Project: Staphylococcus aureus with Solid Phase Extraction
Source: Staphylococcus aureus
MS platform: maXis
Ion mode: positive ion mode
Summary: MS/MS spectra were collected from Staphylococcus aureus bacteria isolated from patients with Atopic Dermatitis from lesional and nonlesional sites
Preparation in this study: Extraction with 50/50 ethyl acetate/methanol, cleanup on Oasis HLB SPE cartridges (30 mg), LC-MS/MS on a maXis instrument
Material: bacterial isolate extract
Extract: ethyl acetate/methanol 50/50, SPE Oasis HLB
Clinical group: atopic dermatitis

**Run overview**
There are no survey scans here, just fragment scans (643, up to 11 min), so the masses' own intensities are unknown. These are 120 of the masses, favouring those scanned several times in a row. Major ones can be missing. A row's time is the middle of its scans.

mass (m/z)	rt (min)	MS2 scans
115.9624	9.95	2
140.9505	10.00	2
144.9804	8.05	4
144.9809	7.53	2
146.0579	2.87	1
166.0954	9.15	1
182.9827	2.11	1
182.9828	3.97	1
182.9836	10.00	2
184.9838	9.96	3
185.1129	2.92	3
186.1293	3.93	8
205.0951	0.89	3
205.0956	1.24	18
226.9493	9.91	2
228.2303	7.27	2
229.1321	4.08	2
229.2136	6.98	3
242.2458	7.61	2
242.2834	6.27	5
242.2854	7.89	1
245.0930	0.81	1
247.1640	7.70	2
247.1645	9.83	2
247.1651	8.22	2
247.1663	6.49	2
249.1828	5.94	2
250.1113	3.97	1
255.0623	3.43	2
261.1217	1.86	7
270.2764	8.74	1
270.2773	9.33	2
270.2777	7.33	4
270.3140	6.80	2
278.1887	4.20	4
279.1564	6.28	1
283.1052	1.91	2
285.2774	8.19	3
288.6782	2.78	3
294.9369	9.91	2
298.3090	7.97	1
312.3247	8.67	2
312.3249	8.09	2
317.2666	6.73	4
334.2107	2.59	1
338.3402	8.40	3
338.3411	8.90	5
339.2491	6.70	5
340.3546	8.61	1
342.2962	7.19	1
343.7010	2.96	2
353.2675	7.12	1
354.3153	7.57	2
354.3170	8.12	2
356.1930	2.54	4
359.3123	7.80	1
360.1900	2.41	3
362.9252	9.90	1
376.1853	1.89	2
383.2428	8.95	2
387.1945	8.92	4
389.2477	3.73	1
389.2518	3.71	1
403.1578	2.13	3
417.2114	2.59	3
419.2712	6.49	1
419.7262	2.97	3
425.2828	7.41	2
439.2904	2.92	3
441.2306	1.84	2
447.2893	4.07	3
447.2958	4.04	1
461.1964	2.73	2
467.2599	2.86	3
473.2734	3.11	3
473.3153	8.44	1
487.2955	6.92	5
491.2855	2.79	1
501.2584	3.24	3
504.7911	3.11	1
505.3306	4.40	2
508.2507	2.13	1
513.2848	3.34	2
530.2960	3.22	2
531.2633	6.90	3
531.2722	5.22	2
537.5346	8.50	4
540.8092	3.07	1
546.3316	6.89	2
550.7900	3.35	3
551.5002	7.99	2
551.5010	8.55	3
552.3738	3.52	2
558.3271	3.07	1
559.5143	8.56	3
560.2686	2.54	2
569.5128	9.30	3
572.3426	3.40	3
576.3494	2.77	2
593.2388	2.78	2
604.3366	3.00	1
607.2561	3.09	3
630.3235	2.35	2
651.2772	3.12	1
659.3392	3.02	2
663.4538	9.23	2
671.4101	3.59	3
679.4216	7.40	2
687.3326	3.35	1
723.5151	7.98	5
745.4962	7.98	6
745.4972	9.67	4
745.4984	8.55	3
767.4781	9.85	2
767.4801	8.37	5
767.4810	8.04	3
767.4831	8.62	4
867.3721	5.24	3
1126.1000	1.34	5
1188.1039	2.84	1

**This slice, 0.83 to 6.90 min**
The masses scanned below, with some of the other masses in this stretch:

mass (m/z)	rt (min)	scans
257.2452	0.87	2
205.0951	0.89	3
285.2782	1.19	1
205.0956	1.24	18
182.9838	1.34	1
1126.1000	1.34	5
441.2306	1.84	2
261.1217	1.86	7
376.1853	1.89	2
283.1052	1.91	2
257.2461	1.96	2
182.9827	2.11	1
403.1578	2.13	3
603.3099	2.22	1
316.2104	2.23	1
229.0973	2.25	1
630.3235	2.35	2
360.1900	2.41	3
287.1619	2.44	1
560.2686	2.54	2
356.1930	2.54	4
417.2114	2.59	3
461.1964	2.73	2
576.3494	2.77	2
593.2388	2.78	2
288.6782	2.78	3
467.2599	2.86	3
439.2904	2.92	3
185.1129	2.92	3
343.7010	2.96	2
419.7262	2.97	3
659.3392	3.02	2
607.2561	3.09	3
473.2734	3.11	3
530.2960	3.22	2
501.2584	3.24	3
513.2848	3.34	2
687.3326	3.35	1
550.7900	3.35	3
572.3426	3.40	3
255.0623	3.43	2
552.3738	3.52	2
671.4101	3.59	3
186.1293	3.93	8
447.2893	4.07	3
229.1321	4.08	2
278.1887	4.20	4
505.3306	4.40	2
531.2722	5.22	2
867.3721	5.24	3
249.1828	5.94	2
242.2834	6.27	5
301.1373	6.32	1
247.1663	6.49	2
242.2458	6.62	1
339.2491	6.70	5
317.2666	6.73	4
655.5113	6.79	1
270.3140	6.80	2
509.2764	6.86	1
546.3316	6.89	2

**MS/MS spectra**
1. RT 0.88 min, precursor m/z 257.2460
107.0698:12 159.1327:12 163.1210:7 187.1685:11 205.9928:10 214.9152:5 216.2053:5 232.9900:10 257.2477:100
Ion formula probably C16H33O2+. A better scan would help confirm this.

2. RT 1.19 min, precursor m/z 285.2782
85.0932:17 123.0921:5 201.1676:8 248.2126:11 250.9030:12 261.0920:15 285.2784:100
Ion formula probably C18H37O2+. A better scan would help confirm this.

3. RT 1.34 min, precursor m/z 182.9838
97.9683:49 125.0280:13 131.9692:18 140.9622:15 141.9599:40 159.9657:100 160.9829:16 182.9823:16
Reads as inorganic or metal-containing ion. Estimated probability 0.80.

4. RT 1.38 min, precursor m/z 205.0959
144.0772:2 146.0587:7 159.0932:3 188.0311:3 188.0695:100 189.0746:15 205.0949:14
Likely Tryptophan, NC(Cc1c[nH]c2ccccc12)C(=O)O (C11H12N2O2, [M+H]+). Estimated probability 0.78.
Candidates for C11H12N2O2 [M+H]+, with the chance of each: Tryptophan, NC(Cc1c[nH]c2ccccc12)C(=O)O 0.78 | something else 0.22
Peak formulas, by exact mass: m/z 146.0587 C9H8NO+ (loss of C2H5NO) | m/z 188.0695 C11H10NO2+ (loss of NH3) | m/z 205.0949 precursor

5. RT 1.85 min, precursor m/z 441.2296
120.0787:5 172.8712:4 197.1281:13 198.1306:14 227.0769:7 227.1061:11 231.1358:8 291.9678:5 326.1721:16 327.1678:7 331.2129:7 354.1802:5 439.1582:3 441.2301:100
Likely formula C20H32N4O7 ([M+H]+, ion C20H33N4O7+). A better scan would help confirm this. Estimated probability 0.86.
Peak formulas, by exact mass: m/z 120.0787 C8H10N+ | m/z 197.1281 C10H17N2O2+ | m/z 227.0769 C8H11N4O4+ | m/z 227.1061 C15H15O2+ | m/z 231.1358 C15H19O2+ | m/z 326.1721 C15H24N3O5+ (loss of C5H9NO2) | m/z 441.2301 precursor

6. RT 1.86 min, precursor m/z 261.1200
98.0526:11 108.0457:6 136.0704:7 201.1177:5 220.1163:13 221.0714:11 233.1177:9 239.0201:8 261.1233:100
Ion formula probably C14H17N2O3+. A better scan would help confirm this.

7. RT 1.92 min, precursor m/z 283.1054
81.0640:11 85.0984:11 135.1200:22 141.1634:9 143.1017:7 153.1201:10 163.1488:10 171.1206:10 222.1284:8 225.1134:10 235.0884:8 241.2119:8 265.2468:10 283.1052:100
Composition C14H16N2NaO3+; not identified further. This ion alone may not settle the call.

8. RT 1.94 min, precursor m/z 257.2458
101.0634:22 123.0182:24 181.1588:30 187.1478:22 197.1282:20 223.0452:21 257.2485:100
Ion formula probably C16H33O2+. A better scan would help confirm this. Much of the strong signal is not assigned to this ion.

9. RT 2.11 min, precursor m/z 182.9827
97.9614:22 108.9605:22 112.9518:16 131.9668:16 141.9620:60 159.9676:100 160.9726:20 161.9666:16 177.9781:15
Reads as inorganic or metal-containing ion. Estimated probability 0.80.

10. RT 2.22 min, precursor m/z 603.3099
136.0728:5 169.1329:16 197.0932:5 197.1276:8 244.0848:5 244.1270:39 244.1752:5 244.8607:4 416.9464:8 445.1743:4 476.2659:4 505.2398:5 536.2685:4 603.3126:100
[M+H]+ of C29H42N6O8; a weak lead is CC(C)C(N)C(=O)N1CCCC1C(=O)NC(Cc1ccc(O)cc1)C(=O)N1CCCC1C(=O)NC(CCC(N)=O)C(=O)O or something close to it. A better scan would help confirm this. Estimated probability 0.61.
Peak formulas, by exact mass: m/z 169.1329 C9H17N2O+ | m/z 197.1276 C10H17N2O2+ | m/z 244.0848 C16H10N3+ | m/z 244.1752 C10H22N5O2+ | m/z 536.2685 C25H38N5O8+ (loss of C4H5N) | m/z 603.3126 precursor

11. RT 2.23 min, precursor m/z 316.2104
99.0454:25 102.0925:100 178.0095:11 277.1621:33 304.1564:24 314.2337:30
Low-mass fragments fit 102.0925 C5H12NO+, 99.0454 C5H7O2+. Formula: undetermined. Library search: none.

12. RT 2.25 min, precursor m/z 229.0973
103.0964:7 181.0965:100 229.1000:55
Likely formula C10H16N2O2S ([M+H]+, ion C10H17N2O2S+). A better scan would help confirm this. Estimated probability 0.82.
Candidates for C10H16N2O2S [M+H]+, with the chance of each: cyclo(methionylpropyl), CSCCC1NC(=O)C2CCCN2C1=O 0.23 | something else 0.77
Peak formulas, by exact mass: m/z 181.0965 C9H13N2O2+ (loss of CH4S) | m/z 229.1000 precursor

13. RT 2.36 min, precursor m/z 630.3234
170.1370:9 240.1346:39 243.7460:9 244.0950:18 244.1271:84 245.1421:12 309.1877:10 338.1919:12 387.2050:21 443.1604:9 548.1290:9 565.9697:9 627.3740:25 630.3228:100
Likely formula C30H43N7O8 ([M+H]+, ion C30H44N7O8+). A better scan would help confirm this. Estimated probability 0.92.
Candidates for C30H43N7O8 [M+H]+, with the chance of each: NCCCCC(NC(=O)C1CCC(=O)N1)C(=O)NC(Cc1ccccc1)C(=O)N1CCCC1C(=O)NC(CCC(N)=O)C(=O)O (in silico) 0.20 | something else 0.80
Peak formulas, by exact mass: m/z 240.1346 C11H18N3O3+ | m/z 630.3228 precursor

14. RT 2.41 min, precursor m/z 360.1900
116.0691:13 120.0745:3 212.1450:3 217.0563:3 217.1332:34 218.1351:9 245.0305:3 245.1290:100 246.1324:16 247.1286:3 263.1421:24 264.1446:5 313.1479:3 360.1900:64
Likely Pro-Phe-Pro, O=C(NC(Cc1ccccc1)C(=O)N1CCCC1C(=O)O)C1CCCN1 or a close isomer (C19H25N3O4, [M+H]+). Estimated probability 0.70. Class: Polypeptides.
Peak formulas, by exact mass: m/z 116.0691 C5H10NO2+ | m/z 217.1332 C13H17N2O+ (loss of C6H9NO3) | m/z 245.1290 C14H17N2O2+ (loss of C5H9NO2) | m/z 360.1900 precursor

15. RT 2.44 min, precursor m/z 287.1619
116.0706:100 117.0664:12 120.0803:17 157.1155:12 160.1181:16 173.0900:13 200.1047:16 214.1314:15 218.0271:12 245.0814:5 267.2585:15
Ion formula probably C13H23N2O5+. A better scan would help confirm this. Estimated probability 0.72.
Peak formulas, by exact mass: m/z 116.0706 C5H10NO2+ (loss of C8H13NO3) | m/z 117.0664 C4H9N2O2+ (loss of C9H14O3) | m/z 120.0803 C8H10N+ (loss of C5H13NO5) | m/z 173.0900 C7H13N2O3+ (loss of C6H10O2)

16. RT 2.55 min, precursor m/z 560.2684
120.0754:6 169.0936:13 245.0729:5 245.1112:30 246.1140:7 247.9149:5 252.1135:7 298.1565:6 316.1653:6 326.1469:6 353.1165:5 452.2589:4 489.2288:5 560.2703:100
Likely CC(N)C(=O)N1CCCC1C(=O)NC(Cc1ccccc1)C(=O)N1CCCC1C(=O)NC(CCC(=O)O)C(=O)O or a close isomer (C27H37N5O8, [M+H]+). A better scan would help confirm this. Estimated probability 0.73.
Peak formulas, by exact mass: m/z 120.0754 C3H10N3O2+ | m/z 245.0729 C4H13N4O8+ | m/z 245.1112 C10H17N2O5+ | m/z 252.1135 C15H14N3O+ | m/z 353.1165 C24H17O3+ | m/z 489.2288 C24H33N4O7+ (loss of C3H5NO) | m/z 560.2703 precursor

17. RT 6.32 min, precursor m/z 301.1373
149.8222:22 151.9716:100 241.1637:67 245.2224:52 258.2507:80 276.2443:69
Ion formula probably C16H22NaO4+. A better scan would help confirm this.

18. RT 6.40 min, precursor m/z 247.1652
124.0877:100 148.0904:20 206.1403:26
Ion formula probably C12H19N6+. Estimated probability 0.88.
Peak formulas, by exact mass: m/z 124.0877 C6H10N3+ (loss of C6H9N3) | m/z 206.1403 C10H16N5+ (loss of C2H3N)

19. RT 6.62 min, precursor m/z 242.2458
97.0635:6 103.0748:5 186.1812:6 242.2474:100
Ion formula probably C15H32NO+. A better scan would help confirm this.

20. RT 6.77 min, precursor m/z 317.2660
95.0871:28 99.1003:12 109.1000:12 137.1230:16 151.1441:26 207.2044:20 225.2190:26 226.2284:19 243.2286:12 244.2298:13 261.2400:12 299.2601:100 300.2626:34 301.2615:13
A weak lead: MG 15:0, C18H36O4, [M+H]+. A better scan would help confirm this. Estimated probability 0.69.
Peak formulas, by exact mass: m/z 109.1000 C8H13+ | m/z 225.2190 C15H29O+ (loss of C3H8O3) | m/z 243.2286 C15H31O2+ (loss of C3H6O2) | m/z 261.2400 C15H33O3+ (loss of C3H4O) | m/z 299.2601 C18H35O3+ (loss of H2O)

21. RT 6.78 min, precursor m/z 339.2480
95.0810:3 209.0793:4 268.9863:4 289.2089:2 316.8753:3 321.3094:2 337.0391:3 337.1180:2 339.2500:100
Elutes with scan 20, and together they fit one molecule, C18H36O4, as [M+H]+ there and [M+Na]+ here. That would make the ion C18H36NaO4+.

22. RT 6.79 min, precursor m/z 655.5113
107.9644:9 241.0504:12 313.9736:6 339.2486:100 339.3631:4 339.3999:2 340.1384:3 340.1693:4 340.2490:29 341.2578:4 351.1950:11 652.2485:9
Comes out with scan 20, and the two masses fit one molecule, C18H36O4, as [M+H]+ there and [2M+Na]+ here. So this ion is probably C36H72NaO8+.
Peak formulas, by exact mass: m/z 339.3631 C23H47O+

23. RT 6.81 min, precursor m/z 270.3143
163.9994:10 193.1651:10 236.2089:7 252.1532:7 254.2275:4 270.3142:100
Ion formula probably C18H40N+.

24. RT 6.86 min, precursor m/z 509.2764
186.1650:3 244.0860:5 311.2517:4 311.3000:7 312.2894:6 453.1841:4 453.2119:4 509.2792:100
Ion formula probably C29H43NaO4P+. This ion alone may not settle the call.

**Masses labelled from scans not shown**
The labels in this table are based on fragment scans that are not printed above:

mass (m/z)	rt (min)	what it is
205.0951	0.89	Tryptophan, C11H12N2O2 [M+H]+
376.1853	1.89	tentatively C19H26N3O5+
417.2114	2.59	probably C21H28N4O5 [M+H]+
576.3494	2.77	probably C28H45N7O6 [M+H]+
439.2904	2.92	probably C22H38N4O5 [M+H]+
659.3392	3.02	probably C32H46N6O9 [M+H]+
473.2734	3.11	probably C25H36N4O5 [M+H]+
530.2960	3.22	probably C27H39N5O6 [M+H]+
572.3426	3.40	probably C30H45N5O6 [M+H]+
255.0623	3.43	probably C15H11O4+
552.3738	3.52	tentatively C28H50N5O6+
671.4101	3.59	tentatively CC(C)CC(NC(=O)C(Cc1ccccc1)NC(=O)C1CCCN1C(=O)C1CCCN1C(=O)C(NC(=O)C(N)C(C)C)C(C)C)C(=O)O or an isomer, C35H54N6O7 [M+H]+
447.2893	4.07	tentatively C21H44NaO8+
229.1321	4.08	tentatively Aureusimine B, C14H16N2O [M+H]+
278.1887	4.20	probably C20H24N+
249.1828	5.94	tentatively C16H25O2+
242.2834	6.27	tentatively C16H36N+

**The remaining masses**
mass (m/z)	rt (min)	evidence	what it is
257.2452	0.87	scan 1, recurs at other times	tentatively C16H33O2+ (perhaps background, or a peak's tail)
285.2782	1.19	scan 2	tentatively C18H37O2+
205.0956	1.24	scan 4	likely Tryptophan, C11H12N2O2 [M+H]+
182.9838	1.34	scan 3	probably an inorganic or metal-containing ion
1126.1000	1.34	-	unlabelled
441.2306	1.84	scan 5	probably C20H32N4O7 [M+H]+
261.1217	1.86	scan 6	tentatively C14H17N2O3+
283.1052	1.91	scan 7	probably C14H16N2NaO3+
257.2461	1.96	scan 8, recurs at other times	tentatively C16H33O2+ (the spectrum may be mixed) (perhaps background, or a peak's tail)
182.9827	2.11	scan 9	probably an inorganic or metal-containing ion
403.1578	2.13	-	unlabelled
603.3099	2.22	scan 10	tentatively CC(C)C(N)C(=O)N1CCCC1C(=O)NC(Cc1ccc(O)cc1)C(=O)N1CCCC1C(=O)NC(CCC(N)=O)C(=O)O or an isomer, C29H42N6O8 [M+H]+
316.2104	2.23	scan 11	unlabelled
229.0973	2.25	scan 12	probably C10H16N2O2S [M+H]+
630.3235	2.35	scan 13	probably C30H43N7O8 [M+H]+
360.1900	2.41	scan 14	likely Pro-Phe-Pro or an isomer, C19H25N3O4 [M+H]+
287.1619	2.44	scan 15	tentatively C13H23N2O5+
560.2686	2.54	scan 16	likely CC(N)C(=O)N1CCCC1C(=O)NC(Cc1ccccc1)C(=O)N1CCCC1C(=O)NC(CCC(=O)O)C(=O)O or an isomer, C27H37N5O8 [M+H]+
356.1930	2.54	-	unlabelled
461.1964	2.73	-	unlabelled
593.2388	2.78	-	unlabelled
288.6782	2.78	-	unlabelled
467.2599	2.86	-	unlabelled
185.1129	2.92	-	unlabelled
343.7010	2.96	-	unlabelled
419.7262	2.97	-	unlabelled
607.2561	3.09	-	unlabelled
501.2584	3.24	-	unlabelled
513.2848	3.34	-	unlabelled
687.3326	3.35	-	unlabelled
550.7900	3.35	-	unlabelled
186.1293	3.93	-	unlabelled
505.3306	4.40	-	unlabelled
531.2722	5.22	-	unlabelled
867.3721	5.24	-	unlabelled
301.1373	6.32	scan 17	tentatively C16H22NaO4+
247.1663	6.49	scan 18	tentatively C12H19N6+
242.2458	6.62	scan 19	tentatively C15H32NO+
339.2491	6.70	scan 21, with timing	probably [M+Na]+ of the molecule that gives 317.2666 (tentatively MG 15:0)
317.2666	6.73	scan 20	tentatively MG 15:0, C18H36O4 [M+H]+
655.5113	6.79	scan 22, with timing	probably [2M+Na]+ of the molecule that gives 317.2666 (tentatively MG 15:0)
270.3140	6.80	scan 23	tentatively C18H40N+
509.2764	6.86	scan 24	tentatively C29H43NaO4P+
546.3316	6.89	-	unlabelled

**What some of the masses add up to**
- At 6.73 min, 3 masses probably come from one molecule, tentatively MG 15:0 (C18H36O4): 317.2666 [M+H]+, 339.2491 [M+Na]+ and 655.5113 [2M+Na]+.